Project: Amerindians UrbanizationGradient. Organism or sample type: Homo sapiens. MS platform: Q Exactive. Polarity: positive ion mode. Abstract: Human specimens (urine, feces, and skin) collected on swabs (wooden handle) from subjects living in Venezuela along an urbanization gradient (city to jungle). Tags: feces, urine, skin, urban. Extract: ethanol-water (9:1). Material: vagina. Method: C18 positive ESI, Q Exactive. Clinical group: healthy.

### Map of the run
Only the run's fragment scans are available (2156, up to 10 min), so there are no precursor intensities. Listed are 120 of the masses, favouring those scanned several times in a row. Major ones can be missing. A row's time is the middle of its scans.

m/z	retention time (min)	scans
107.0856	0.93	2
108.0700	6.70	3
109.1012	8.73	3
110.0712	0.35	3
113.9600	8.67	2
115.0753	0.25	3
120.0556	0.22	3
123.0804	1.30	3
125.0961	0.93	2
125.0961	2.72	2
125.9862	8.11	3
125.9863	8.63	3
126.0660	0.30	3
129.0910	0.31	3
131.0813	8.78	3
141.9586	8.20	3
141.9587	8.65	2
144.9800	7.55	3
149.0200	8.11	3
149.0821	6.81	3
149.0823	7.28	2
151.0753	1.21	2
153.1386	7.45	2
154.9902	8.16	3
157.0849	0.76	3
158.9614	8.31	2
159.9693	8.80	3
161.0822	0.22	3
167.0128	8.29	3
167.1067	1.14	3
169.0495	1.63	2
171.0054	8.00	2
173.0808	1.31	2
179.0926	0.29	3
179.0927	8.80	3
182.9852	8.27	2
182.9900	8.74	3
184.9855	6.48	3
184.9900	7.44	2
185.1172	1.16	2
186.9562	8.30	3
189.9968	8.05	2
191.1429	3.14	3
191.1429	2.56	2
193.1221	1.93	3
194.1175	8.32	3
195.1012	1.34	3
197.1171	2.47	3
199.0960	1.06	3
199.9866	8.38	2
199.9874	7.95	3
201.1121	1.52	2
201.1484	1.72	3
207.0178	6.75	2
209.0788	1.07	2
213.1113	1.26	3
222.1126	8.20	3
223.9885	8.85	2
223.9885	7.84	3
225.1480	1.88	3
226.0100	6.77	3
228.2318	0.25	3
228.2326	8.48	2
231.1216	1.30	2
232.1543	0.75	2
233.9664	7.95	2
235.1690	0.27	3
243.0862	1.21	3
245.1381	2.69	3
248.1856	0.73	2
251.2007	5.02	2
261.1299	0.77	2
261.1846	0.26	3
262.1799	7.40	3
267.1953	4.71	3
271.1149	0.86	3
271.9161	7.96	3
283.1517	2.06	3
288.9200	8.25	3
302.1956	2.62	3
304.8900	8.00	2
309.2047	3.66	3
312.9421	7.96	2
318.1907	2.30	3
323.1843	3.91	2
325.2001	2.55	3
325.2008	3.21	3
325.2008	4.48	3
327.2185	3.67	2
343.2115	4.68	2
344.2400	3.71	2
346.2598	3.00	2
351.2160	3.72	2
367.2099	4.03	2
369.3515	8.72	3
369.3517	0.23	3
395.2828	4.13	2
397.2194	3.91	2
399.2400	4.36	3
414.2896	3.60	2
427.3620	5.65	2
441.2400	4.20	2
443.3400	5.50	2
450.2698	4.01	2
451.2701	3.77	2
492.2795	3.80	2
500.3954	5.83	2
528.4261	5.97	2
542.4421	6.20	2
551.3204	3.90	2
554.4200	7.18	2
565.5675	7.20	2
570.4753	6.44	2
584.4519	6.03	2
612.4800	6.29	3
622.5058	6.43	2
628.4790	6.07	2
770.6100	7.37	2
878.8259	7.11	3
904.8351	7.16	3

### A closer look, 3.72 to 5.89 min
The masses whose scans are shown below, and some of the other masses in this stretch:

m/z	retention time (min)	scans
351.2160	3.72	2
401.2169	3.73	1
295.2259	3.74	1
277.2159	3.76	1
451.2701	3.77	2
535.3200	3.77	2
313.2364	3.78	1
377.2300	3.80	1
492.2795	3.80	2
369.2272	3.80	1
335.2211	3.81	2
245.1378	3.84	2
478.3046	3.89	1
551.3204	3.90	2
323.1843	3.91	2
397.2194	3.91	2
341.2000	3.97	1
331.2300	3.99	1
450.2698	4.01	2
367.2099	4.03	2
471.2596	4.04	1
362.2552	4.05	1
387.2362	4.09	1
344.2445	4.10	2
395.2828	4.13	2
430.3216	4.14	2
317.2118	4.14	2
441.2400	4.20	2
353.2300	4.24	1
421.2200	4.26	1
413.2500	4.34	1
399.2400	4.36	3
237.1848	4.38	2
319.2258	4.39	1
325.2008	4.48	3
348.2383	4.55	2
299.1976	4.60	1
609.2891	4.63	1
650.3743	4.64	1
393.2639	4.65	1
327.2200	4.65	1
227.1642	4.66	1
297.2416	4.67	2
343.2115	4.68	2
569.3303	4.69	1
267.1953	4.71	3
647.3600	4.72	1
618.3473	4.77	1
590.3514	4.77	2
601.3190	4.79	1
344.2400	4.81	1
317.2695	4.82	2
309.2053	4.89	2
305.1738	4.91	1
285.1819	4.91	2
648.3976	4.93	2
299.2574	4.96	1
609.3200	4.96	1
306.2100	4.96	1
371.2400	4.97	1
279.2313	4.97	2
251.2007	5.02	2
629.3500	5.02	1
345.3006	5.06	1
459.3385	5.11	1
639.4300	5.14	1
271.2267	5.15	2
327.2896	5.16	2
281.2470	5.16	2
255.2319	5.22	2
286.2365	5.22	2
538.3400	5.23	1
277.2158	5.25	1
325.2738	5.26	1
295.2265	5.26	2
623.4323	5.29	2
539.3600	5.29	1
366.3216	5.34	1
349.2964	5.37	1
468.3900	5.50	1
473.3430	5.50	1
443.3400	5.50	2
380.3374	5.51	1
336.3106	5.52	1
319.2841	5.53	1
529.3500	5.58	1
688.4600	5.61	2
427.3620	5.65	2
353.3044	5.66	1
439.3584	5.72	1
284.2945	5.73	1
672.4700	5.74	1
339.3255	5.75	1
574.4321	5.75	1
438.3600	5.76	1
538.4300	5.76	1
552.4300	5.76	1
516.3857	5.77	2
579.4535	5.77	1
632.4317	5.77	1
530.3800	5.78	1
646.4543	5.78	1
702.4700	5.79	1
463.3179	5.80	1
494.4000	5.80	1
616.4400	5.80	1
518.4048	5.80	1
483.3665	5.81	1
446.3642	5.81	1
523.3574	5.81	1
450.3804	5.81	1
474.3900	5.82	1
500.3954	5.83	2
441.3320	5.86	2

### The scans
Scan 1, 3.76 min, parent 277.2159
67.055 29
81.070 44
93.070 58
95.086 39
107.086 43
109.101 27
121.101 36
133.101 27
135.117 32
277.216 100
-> Composition C18H29O2+; not identified further.
Annotated peaks: 67.055 C5H7+ | 81.070 C6H9+ | 93.070 C7H9+ | 95.086 C7H11+ | 107.086 C8H11+ | 109.101 C8H13+ | 135.117 C10H15+ | 277.216 precursor

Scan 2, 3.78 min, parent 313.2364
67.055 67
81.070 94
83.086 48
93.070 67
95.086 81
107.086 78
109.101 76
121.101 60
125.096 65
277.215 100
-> Composition C18H33O4+; not identified further.
Annotated peaks: 67.055 C5H7+ | 81.070 C6H9+ | 83.086 C6H11+ | 93.070 C7H9+ | 95.086 C7H11+ | 107.086 C8H11+ | 109.101 C8H13+ | 277.215 C18H29O2+

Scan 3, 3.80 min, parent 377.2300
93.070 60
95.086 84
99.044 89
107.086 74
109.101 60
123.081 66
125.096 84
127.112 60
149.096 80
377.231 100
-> Composition C22H33O5+; not identified further.
Annotated peaks: 93.070 C7H9+ | 95.086 C7H11+ | 99.044 C5H7O2+ | 107.086 C8H11+ | 109.101 C8H13+ | 127.112 C8H15O+ | 377.231 precursor

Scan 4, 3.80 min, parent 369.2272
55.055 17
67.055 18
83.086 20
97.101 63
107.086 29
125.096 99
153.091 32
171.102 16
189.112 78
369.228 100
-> Composition C20H33O6+; not identified further.
Annotated peaks: 55.055 C4H7+ | 67.055 C5H7+ | 83.086 C6H11+ | 97.101 C7H13+ | 107.086 C8H11+ | 153.091 C9H13O2+ | 171.102 C9H15O3+ | 189.112 C9H17O4+ | 369.228 precursor

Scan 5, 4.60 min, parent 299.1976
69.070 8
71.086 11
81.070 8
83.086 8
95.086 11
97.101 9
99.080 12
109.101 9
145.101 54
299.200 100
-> Composition C18H28NaO2+; not identified further. Another ion of the same compound would help confirm this.
Annotated peaks: 69.070 C5H9+ | 71.086 C5H11+ | 81.070 C6H9+ | 83.086 C6H11+ | 95.086 C7H11+ | 97.101 C7H13+ | 99.080 C6H11O+ | 109.101 C8H13+ | 145.101 C11H13+ | 299.200 precursor

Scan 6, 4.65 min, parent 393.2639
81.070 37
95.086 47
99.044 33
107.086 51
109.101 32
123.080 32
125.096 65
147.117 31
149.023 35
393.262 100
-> Best ion formula, uncertain: C23H37O5+.
Annotated peaks: 81.070 C6H9+ | 95.086 C7H11+ | 99.044 C5H7O2+ | 107.086 C8H11+ | 109.101 C8H13+ | 147.117 C11H15+ | 149.023 C8H5O3+ | 393.262 precursor

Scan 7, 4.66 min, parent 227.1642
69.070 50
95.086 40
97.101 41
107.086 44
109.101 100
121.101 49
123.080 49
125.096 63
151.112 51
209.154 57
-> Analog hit: 12-Hydroxy lauric acid | O=C(O)CCCCCCCCCCCO | [M+H-H2O]+ | delta +27.9949 | +CO. That gives C13H23O3+. Treat the relationship as a lead only.
Annotated peaks: 69.070 C5H9+ | 95.086 C7H11+ | 97.101 C7H13+ | 107.086 C8H11+ | 109.101 C8H13+ | 151.112 C10H15O+ | 209.154 C13H21O2+

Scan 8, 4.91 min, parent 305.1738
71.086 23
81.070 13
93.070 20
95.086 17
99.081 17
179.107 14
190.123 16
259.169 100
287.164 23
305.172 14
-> Best ion formula, uncertain: C18H25O4+.
Annotated peaks: 71.086 C5H11+ | 81.070 C6H9+ | 93.070 C7H9+ | 95.086 C7H11+ | 99.081 C6H11O+ | 179.107 C11H15O2+ | 259.169 C17H23O2+ | 287.164 C18H23O3+ | 305.172 precursor

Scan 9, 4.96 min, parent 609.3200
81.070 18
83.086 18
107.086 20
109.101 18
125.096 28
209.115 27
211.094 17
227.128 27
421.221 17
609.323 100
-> Fragments with one fitting formula: 109.101 C8H13+, 107.086 C8H11+, 83.086 C6H11+, 81.070 C6H9+. No confident formula. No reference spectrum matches.

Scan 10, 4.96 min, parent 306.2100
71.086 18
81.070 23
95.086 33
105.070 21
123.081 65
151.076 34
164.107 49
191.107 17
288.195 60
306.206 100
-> Fragments with one fitting formula: 105.070 C8H9+, 95.086 C7H11+, 81.070 C6H9+, 71.086 C5H11+. No confident formula. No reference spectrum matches.

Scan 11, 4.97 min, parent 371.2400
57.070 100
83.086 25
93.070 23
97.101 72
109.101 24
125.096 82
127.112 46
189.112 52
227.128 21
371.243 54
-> Best ion formula, uncertain: C20H35O6+.
Annotated peaks: 57.070 C4H9+ | 83.086 C6H11+ | 93.070 C7H9+ | 97.101 C7H13+ | 109.101 C8H13+ | 127.112 C8H15O+ | 189.112 C9H17O4+ | 227.128 C12H19O4+ | 371.243 precursor

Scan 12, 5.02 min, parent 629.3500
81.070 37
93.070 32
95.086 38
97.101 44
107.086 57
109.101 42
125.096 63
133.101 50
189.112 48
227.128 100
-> Likely formula C32H52O12 ([M+H]+, ion C32H53O12+).
Annotated peaks: 81.070 C6H9+ | 93.070 C7H9+ | 95.086 C7H11+ | 97.101 C7H13+ | 107.086 C8H11+ | 109.101 C8H13+ | 189.112 C9H17O4+ | 227.128 C12H19O4+

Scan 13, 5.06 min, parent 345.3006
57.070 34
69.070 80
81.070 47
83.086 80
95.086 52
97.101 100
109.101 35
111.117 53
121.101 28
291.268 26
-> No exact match. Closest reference: Methyl 12-hydroxyoctadecanoate, CCCCCCC(O)CCCCCCCCCCC(=O)OC ([M+H]+ 315.2894), shifted by +30.0106 (+CH2O). That gives C20H40O4 ([M+H]+). The formula is firmer than the structure.
Annotated peaks: 57.070 C4H9+ | 69.070 C5H9+ | 81.070 C6H9+ | 83.086 C6H11+ | 95.086 C7H11+ | 97.101 C7H13+ | 109.101 C8H13+ | 111.117 C8H15+

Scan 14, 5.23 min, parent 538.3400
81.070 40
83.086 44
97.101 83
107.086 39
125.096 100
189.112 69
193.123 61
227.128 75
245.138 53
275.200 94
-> Fragments with one fitting formula: 107.086 C8H11+, 97.101 C7H13+, 83.086 C6H11+, 81.070 C6H9+. Ranked ion formulas (unconfirmed): C29H48NO8+, score 0.12. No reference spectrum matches.

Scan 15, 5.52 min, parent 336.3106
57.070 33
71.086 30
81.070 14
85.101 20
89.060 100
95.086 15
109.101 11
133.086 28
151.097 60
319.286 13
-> [M+NH4]+ of C18H38O4; probably Triethylene Glycol Monododecyl Ether, CCCCCCCCCCCCOCCOCCOCCO or a near isomer. Class: Organooxygen compounds.
Annotated peaks: 57.070 C4H9+ | 71.086 C5H11+ | 81.070 C6H9+ | 85.101 C6H13+ | 95.086 C7H11+ | 109.101 C8H13+ | 151.097 C6H15O4+ | 319.286 C18H39O4+

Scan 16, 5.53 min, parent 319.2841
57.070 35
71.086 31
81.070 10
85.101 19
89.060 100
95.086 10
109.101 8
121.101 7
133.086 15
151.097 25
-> Appears at about the same time as scan 15, and the two masses fit one molecule, C18H38O4, as [M+NH4]+ there and [M+H]+ here. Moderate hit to Triethylene Glycol Monododecyl Ether, CCCCCCCCCCCCOCCOCCOCCO; C18H38O4 as [M+H]+. The formula is firmer than the structure. Chain, branch and double-bond positions are not determined.
Annotated peaks: 57.070 C4H9+ | 71.086 C5H11+ | 85.101 C6H13+ | 151.097 C6H15O4+

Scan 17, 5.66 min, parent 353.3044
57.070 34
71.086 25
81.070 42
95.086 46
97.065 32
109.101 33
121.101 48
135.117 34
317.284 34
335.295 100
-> Composition C22H41O3+; not identified further.
Annotated peaks: 57.070 C4H9+ | 71.086 C5H11+ | 81.070 C6H9+ | 95.086 C7H11+ | 97.065 C6H9O+ | 109.101 C8H13+ | 135.117 C10H15+ | 317.284 C22H37O+ | 335.295 C22H39O2+

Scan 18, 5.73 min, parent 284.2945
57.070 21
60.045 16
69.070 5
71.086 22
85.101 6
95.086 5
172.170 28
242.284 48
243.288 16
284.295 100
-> Likely formula C18H37NO ([M+H]+, ion C18H38NO+).
Annotated peaks: 57.070 C4H9+ | 60.045 C2H6NO+ | 69.070 C5H9+ | 71.086 C5H11+ | 85.101 C6H13+ | 95.086 C7H11+ | 172.170 C10H22NO+ | 242.284 C16H36N+ | 284.295 precursor

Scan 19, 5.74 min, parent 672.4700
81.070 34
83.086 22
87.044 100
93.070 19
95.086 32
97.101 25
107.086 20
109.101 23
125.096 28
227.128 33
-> Best ion formula, uncertain: C36H66NO10+.
Annotated peaks: 81.070 C6H9+ | 83.086 C6H11+ | 87.044 C4H7O2+ | 93.070 C7H9+ | 95.086 C7H11+ | 97.101 C7H13+ | 107.086 C8H11+ | 109.101 C8H13+ | 227.128 C12H19O4+

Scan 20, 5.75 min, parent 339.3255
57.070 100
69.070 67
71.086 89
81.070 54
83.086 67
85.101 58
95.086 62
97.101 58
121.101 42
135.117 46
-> Likely formula C22H44O3 ([M+H-H2O]+, ion C22H43O2+). Class: Fatty Acyls.
Annotated peaks: 57.070 C4H9+ | 69.070 C5H9+ | 71.086 C5H11+ | 81.070 C6H9+ | 83.086 C6H11+ | 85.101 C6H13+ | 95.086 C7H11+ | 97.101 C7H13+ | 135.117 C10H15+

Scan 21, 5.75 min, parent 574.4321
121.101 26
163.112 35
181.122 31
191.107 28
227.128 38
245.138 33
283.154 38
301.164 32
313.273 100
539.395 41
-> Best ion formula, uncertain: C31H60NO8+.
Annotated peaks: 163.112 C11H15O+ | 181.122 C11H17O2+ | 191.107 C12H15O2+ | 227.128 C12H19O4+ | 245.138 C12H21O5+ | 283.154 C15H23O5+ | 301.164 C15H25O6+ | 313.273 C19H37O3+ | 539.395 C31H55O7+

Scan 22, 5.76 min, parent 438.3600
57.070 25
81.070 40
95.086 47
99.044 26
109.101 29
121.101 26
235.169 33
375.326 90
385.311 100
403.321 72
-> Likely formula C26H44O4 ([M+NH4]+, ion C26H48NO4+). This scan alone may not settle the call.
Annotated peaks: 57.070 C4H9+ | 81.070 C6H9+ | 95.086 C7H11+ | 99.044 C5H7O2+ | 109.101 C8H13+ | 235.169 C15H23O2+ | 375.326 C25H43O2+ | 385.311 C26H41O2+ | 403.321 C26H43O3+

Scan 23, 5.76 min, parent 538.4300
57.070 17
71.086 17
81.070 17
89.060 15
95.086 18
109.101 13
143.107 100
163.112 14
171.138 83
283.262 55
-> Likely formula C28H56O8 ([M+NH4]+, ion C28H60NO8+). This scan alone may not settle the call.
Annotated peaks: 57.070 C4H9+ | 71.086 C5H11+ | 81.070 C6H9+ | 95.086 C7H11+ | 109.101 C8H13+ | 143.107 C8H15O2+ | 163.112 C11H15O+ | 171.138 C10H19O2+ | 283.262 C18H35O2+

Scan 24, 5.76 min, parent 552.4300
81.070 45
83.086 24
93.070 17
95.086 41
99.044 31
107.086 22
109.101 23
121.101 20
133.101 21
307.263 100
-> Fragments with one fitting formula: 109.101 C8H13+, 107.086 C8H11+, 99.044 C5H7O2+, 95.086 C7H11+, 93.070 C7H9+, 83.086 C6H11+, 81.070 C6H9+. No confident formula. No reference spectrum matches.

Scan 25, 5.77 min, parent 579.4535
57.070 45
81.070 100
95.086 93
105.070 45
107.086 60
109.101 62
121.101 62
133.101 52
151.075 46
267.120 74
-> Fragments with one fitting formula: 109.101 C8H13+, 107.086 C8H11+, 105.070 C8H9+, 95.086 C7H11+, 81.070 C6H9+, 57.070 C4H9+. No confident formula. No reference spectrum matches.

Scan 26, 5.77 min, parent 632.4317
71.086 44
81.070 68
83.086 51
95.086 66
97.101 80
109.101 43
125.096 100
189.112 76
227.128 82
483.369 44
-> Ranked ion formulas (unconfirmed): C40H58NO5+, score 0.59; C33H63NO8P+, score 0.09. Assuming C40H58NO5+: peaks explained: 227.128 C12H19O4+, 189.112 C9H17O4+, 109.101 C8H13+, 97.101 C7H13+, 95.086 C7H11+, 83.086 C6H11+, 81.070 C6H9+, 71.086 C5H11+. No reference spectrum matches.

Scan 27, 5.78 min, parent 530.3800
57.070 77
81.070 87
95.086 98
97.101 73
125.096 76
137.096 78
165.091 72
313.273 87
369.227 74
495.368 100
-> Best ion formula, uncertain: C30H53NNaO5+. Another ion of the same compound would help confirm this.
Annotated peaks: 57.070 C4H9+ | 81.070 C6H9+ | 95.086 C7H11+ | 97.101 C7H13+ | 137.096 C9H13O+ | 165.091 C10H13O2+ | 313.273 C19H37O3+

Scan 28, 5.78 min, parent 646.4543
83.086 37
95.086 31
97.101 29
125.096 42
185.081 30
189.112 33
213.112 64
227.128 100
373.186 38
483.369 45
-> Best ion formula, uncertain: C34H64NO10+.
Annotated peaks: 83.086 C6H11+ | 95.086 C7H11+ | 97.101 C7H13+ | 185.081 C9H13O4+ | 189.112 C9H17O4+ | 213.112 C11H17O4+ | 227.128 C12H19O4+ | 373.186 C18H29O8+ | 483.369 C28H51O6+

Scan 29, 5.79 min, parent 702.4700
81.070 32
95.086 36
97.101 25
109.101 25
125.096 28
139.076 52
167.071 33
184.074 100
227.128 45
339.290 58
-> Best ion formula, uncertain: C37H69NO9P+.
Annotated peaks: 81.070 C6H9+ | 95.086 C7H11+ | 97.101 C7H13+ | 109.101 C8H13+ | 139.076 C8H11O2+ | 167.071 C9H11O3+ | 184.074 C5H15NO4P+ | 227.128 C12H19O4+ | 339.290 C21H39O3+

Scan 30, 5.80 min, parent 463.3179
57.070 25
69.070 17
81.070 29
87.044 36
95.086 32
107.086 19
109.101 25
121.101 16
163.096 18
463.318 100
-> Likely formula C29H44O3 ([M+Na]+, ion C29H44NaO3+). Another ion of the same compound would help confirm this.
Annotated peaks: 57.070 C4H9+ | 69.070 C5H9+ | 81.070 C6H9+ | 87.044 C4H7O2+ | 95.086 C7H11+ | 107.086 C8H11+ | 109.101 C8H13+ | 463.318 precursor

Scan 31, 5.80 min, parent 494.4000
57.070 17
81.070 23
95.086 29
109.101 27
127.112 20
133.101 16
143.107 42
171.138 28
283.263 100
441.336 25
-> Ranked ion formulas (unconfirmed): C33H52NO2+, score 0.64. Assuming C33H52NO2+: peaks explained: 283.263 C18H35O2+, 171.138 C10H19O2+, 143.107 C8H15O2+, 127.112 C8H15O+, 109.101 C8H13+, 95.086 C7H11+, 81.070 C6H9+, 57.070 C4H9+. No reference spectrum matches.

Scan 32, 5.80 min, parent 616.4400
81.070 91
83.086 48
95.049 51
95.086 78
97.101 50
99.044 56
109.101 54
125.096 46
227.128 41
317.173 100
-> Fragments with one fitting formula: 109.101 C8H13+, 99.044 C5H7O2+, 97.101 C7H13+, 95.086 C7H11+, 95.049 C6H7O+, 83.086 C6H11+, 81.070 C6H9+. No confident formula. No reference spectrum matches.

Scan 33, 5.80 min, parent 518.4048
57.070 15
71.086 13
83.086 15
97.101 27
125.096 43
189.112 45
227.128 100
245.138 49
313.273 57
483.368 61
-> Best ion formula, uncertain: C28H56NO7+.
Annotated peaks: 57.070 C4H9+ | 71.086 C5H11+ | 83.086 C6H11+ | 97.101 C7H13+ | 189.112 C9H17O4+ | 227.128 C12H19O4+ | 245.138 C12H21O5+ | 313.273 C19H37O3+ | 483.368 C28H51O6+

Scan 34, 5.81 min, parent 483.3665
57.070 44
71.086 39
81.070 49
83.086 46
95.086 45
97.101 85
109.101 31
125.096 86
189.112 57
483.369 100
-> Best ion formula, uncertain: C28H51O6+. Possibly formed in the source.
Annotated peaks: 57.070 C4H9+ | 71.086 C5H11+ | 81.070 C6H9+ | 83.086 C6H11+ | 95.086 C7H11+ | 97.101 C7H13+ | 109.101 C8H13+ | 189.112 C9H17O4+ | 483.369 precursor

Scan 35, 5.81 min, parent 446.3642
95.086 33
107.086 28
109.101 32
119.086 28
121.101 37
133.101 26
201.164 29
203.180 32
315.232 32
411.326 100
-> Precursor loses H2O + NH3 to 411.326. Fragments with one fitting formula: 119.086 C9H11+, 109.101 C8H13+, 107.086 C8H11+, 95.086 C7H11+. Ranked ion formulas (unconfirmed): C28H48NO3+, score 0.45. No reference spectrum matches.

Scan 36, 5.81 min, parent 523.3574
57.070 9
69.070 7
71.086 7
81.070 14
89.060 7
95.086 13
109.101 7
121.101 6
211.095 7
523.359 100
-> Best ion formula, uncertain: C28H52NaO7+.
Annotated peaks: 57.070 C4H9+ | 69.070 C5H9+ | 71.086 C5H11+ | 81.070 C6H9+ | 95.086 C7H11+ | 109.101 C8H13+ | 211.095 C9H16NaO4+ | 523.359 precursor

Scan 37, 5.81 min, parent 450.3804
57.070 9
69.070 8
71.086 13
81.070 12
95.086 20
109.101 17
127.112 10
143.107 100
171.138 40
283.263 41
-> Best ion formula, uncertain: C24H52NO6+.
Candidates for C24H48O6 [M+NH4]+, with the chance of each: 2-[2-[2-(2-decoxyethoxy)ethoxy]ethoxy]ethyl hexanoate, CCCCCCCCCCOCCOCCOCCOCCOC(=O)CCCCC (38%) | not listed (62%)
Annotated peaks: 57.070 C4H9+ | 69.070 C5H9+ | 71.086 C5H11+ | 81.070 C6H9+ | 95.086 C7H11+ | 109.101 C8H13+ | 127.112 C8H15O+ | 143.107 C8H15O2+ | 171.138 C10H19O2+

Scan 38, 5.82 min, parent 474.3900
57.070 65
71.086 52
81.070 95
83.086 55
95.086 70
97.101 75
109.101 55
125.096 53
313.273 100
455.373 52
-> Ranked ion formulas (unconfirmed): C25H52N3O5+, score 0.86. If right, neutral C25H51N3O5, [M+H]+. Assuming C25H52N3O5+: assigned product ions: 313.273 C19H37O3+, 109.101 C8H13+, 97.101 C7H13+, 95.086 C7H11+, 83.086 C6H11+, 81.070 C6H9+, 71.086 C5H11+, 57.070 C4H9+. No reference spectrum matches.

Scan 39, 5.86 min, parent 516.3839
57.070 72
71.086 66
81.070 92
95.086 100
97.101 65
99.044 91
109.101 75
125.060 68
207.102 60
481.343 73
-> Fragments with one fitting formula: 125.060 C7H9O2+, 109.101 C8H13+, 99.044 C5H7O2+, 97.101 C7H13+, 95.086 C7H11+, 81.070 C6H9+, 71.086 C5H11+, 57.070 C4H9+. No confident formula. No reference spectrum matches.

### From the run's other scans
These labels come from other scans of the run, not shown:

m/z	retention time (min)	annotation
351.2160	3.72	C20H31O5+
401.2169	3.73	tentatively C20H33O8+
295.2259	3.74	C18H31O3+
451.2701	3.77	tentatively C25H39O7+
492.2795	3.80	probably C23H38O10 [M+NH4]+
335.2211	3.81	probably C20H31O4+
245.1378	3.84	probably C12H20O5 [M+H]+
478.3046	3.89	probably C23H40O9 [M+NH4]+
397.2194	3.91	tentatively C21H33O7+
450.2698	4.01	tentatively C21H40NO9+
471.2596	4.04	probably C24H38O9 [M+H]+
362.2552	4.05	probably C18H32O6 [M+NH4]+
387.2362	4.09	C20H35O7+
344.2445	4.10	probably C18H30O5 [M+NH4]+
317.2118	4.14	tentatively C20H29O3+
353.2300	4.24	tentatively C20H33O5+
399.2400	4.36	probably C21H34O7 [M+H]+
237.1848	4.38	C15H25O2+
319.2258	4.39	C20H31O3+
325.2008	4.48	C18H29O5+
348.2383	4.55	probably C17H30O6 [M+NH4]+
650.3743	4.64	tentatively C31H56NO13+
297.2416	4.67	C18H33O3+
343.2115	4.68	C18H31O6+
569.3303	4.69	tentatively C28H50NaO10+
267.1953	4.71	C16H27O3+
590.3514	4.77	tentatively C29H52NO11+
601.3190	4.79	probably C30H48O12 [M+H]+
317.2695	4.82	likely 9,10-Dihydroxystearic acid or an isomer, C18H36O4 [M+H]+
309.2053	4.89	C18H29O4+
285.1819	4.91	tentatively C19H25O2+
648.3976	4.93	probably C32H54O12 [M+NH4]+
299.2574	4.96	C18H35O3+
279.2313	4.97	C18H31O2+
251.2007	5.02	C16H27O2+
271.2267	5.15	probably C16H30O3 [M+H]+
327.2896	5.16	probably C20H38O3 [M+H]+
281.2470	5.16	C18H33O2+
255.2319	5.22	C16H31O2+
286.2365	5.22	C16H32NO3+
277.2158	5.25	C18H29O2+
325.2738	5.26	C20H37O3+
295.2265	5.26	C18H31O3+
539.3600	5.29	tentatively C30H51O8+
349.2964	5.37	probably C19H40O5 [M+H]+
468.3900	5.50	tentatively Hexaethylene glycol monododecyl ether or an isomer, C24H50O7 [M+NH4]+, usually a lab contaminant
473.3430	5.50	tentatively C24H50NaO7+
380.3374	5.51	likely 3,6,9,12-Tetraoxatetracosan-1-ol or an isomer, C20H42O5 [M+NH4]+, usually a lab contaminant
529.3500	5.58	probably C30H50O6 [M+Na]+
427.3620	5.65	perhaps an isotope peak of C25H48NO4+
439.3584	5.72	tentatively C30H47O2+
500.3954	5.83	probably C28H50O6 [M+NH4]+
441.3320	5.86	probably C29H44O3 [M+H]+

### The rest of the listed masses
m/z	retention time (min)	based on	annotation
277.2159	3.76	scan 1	C18H29O2+
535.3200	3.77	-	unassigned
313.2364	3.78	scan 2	C18H33O4+
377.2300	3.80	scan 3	C22H33O5+
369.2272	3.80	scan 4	C20H33O6+
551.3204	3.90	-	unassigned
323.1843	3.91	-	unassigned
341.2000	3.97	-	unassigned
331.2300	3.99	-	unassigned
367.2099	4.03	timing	probably [M+Na]+ of the molecule that gives 362.2552 (C18H32O6)
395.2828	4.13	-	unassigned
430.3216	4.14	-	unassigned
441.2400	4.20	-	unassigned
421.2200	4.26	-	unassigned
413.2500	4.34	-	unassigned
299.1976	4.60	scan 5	probably C18H28NaO2+
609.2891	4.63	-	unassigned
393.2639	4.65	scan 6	tentatively C23H37O5+
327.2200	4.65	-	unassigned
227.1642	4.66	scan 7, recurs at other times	C13H23O3+ (perhaps background, or a peak's tail)
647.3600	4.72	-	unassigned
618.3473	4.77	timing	probably [M+NH4]+ of the molecule that gives 601.3190 (C30H48O12)
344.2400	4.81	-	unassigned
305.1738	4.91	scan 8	tentatively C18H25O4+
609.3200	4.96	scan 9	unassigned
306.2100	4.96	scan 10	unassigned
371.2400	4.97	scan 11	tentatively C20H35O6+
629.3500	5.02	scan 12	probably C32H52O12 [M+H]+
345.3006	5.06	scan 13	probably C20H40O4 [M+H]+
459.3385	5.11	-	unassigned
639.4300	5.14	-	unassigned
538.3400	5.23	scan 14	unassigned
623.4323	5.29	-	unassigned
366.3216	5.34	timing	probably [M+NH4]+ of the molecule that gives 349.2964 (C19H40O5)
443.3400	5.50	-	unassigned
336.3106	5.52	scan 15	likely Triethylene Glycol Monododecyl Ether or an isomer, C18H38O4 [M+NH4]+, usually a lab contaminant
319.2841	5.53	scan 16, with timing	probably [M+H]+ of the molecule that gives 336.3106 (likely Triethylene Glycol Monododecyl Ether or an isomer), usually a lab contaminant
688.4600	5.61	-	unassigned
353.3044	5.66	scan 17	C22H41O3+
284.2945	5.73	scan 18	probably C18H37NO [M+H]+
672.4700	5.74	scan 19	tentatively C36H66NO10+
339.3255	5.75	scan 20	probably C22H44O3 [M+H-H2O]+
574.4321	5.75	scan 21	tentatively C31H60NO8+
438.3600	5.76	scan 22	probably C26H44O4 [M+NH4]+
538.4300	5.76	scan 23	probably C28H56O8 [M+NH4]+
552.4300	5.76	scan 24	unassigned
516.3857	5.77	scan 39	unassigned
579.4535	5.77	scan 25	unassigned
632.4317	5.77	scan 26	unassigned
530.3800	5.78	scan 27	tentatively C30H53NNaO5+
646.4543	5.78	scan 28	tentatively C34H64NO10+
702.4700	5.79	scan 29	tentatively C37H69NO9P+
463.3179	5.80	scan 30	probably C29H44O3 [M+Na]+
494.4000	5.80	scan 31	unassigned
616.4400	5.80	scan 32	unassigned
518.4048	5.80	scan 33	tentatively C28H56NO7+
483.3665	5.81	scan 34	tentatively C28H51O6+
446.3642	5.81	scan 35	unassigned
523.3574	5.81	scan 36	tentatively C28H52NaO7+
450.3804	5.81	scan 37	tentatively C24H52NO6+
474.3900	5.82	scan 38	unassigned

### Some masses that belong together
- At 4.05 min, 2 masses probably come from one molecule, C18H32O6: 362.2552 [M+NH4]+ and 367.2099 [M+Na]+.
- At 4.79 min, 2 masses probably come from one molecule, C30H48O12: 601.3190 [M+H]+ and 618.3473 [M+NH4]+.
- At 5.37 min, 2 masses probably come from one molecule, C19H40O5: 349.2964 [M+H]+ and 366.3216 [M+NH4]+.
- At 5.52 min, 2 masses probably come from one molecule, likely Triethylene Glycol Monododecyl Ether or an isomer (C18H38O4), usually a lab contaminant: 336.3106 [M+NH4]+ and 319.2841 [M+H]+.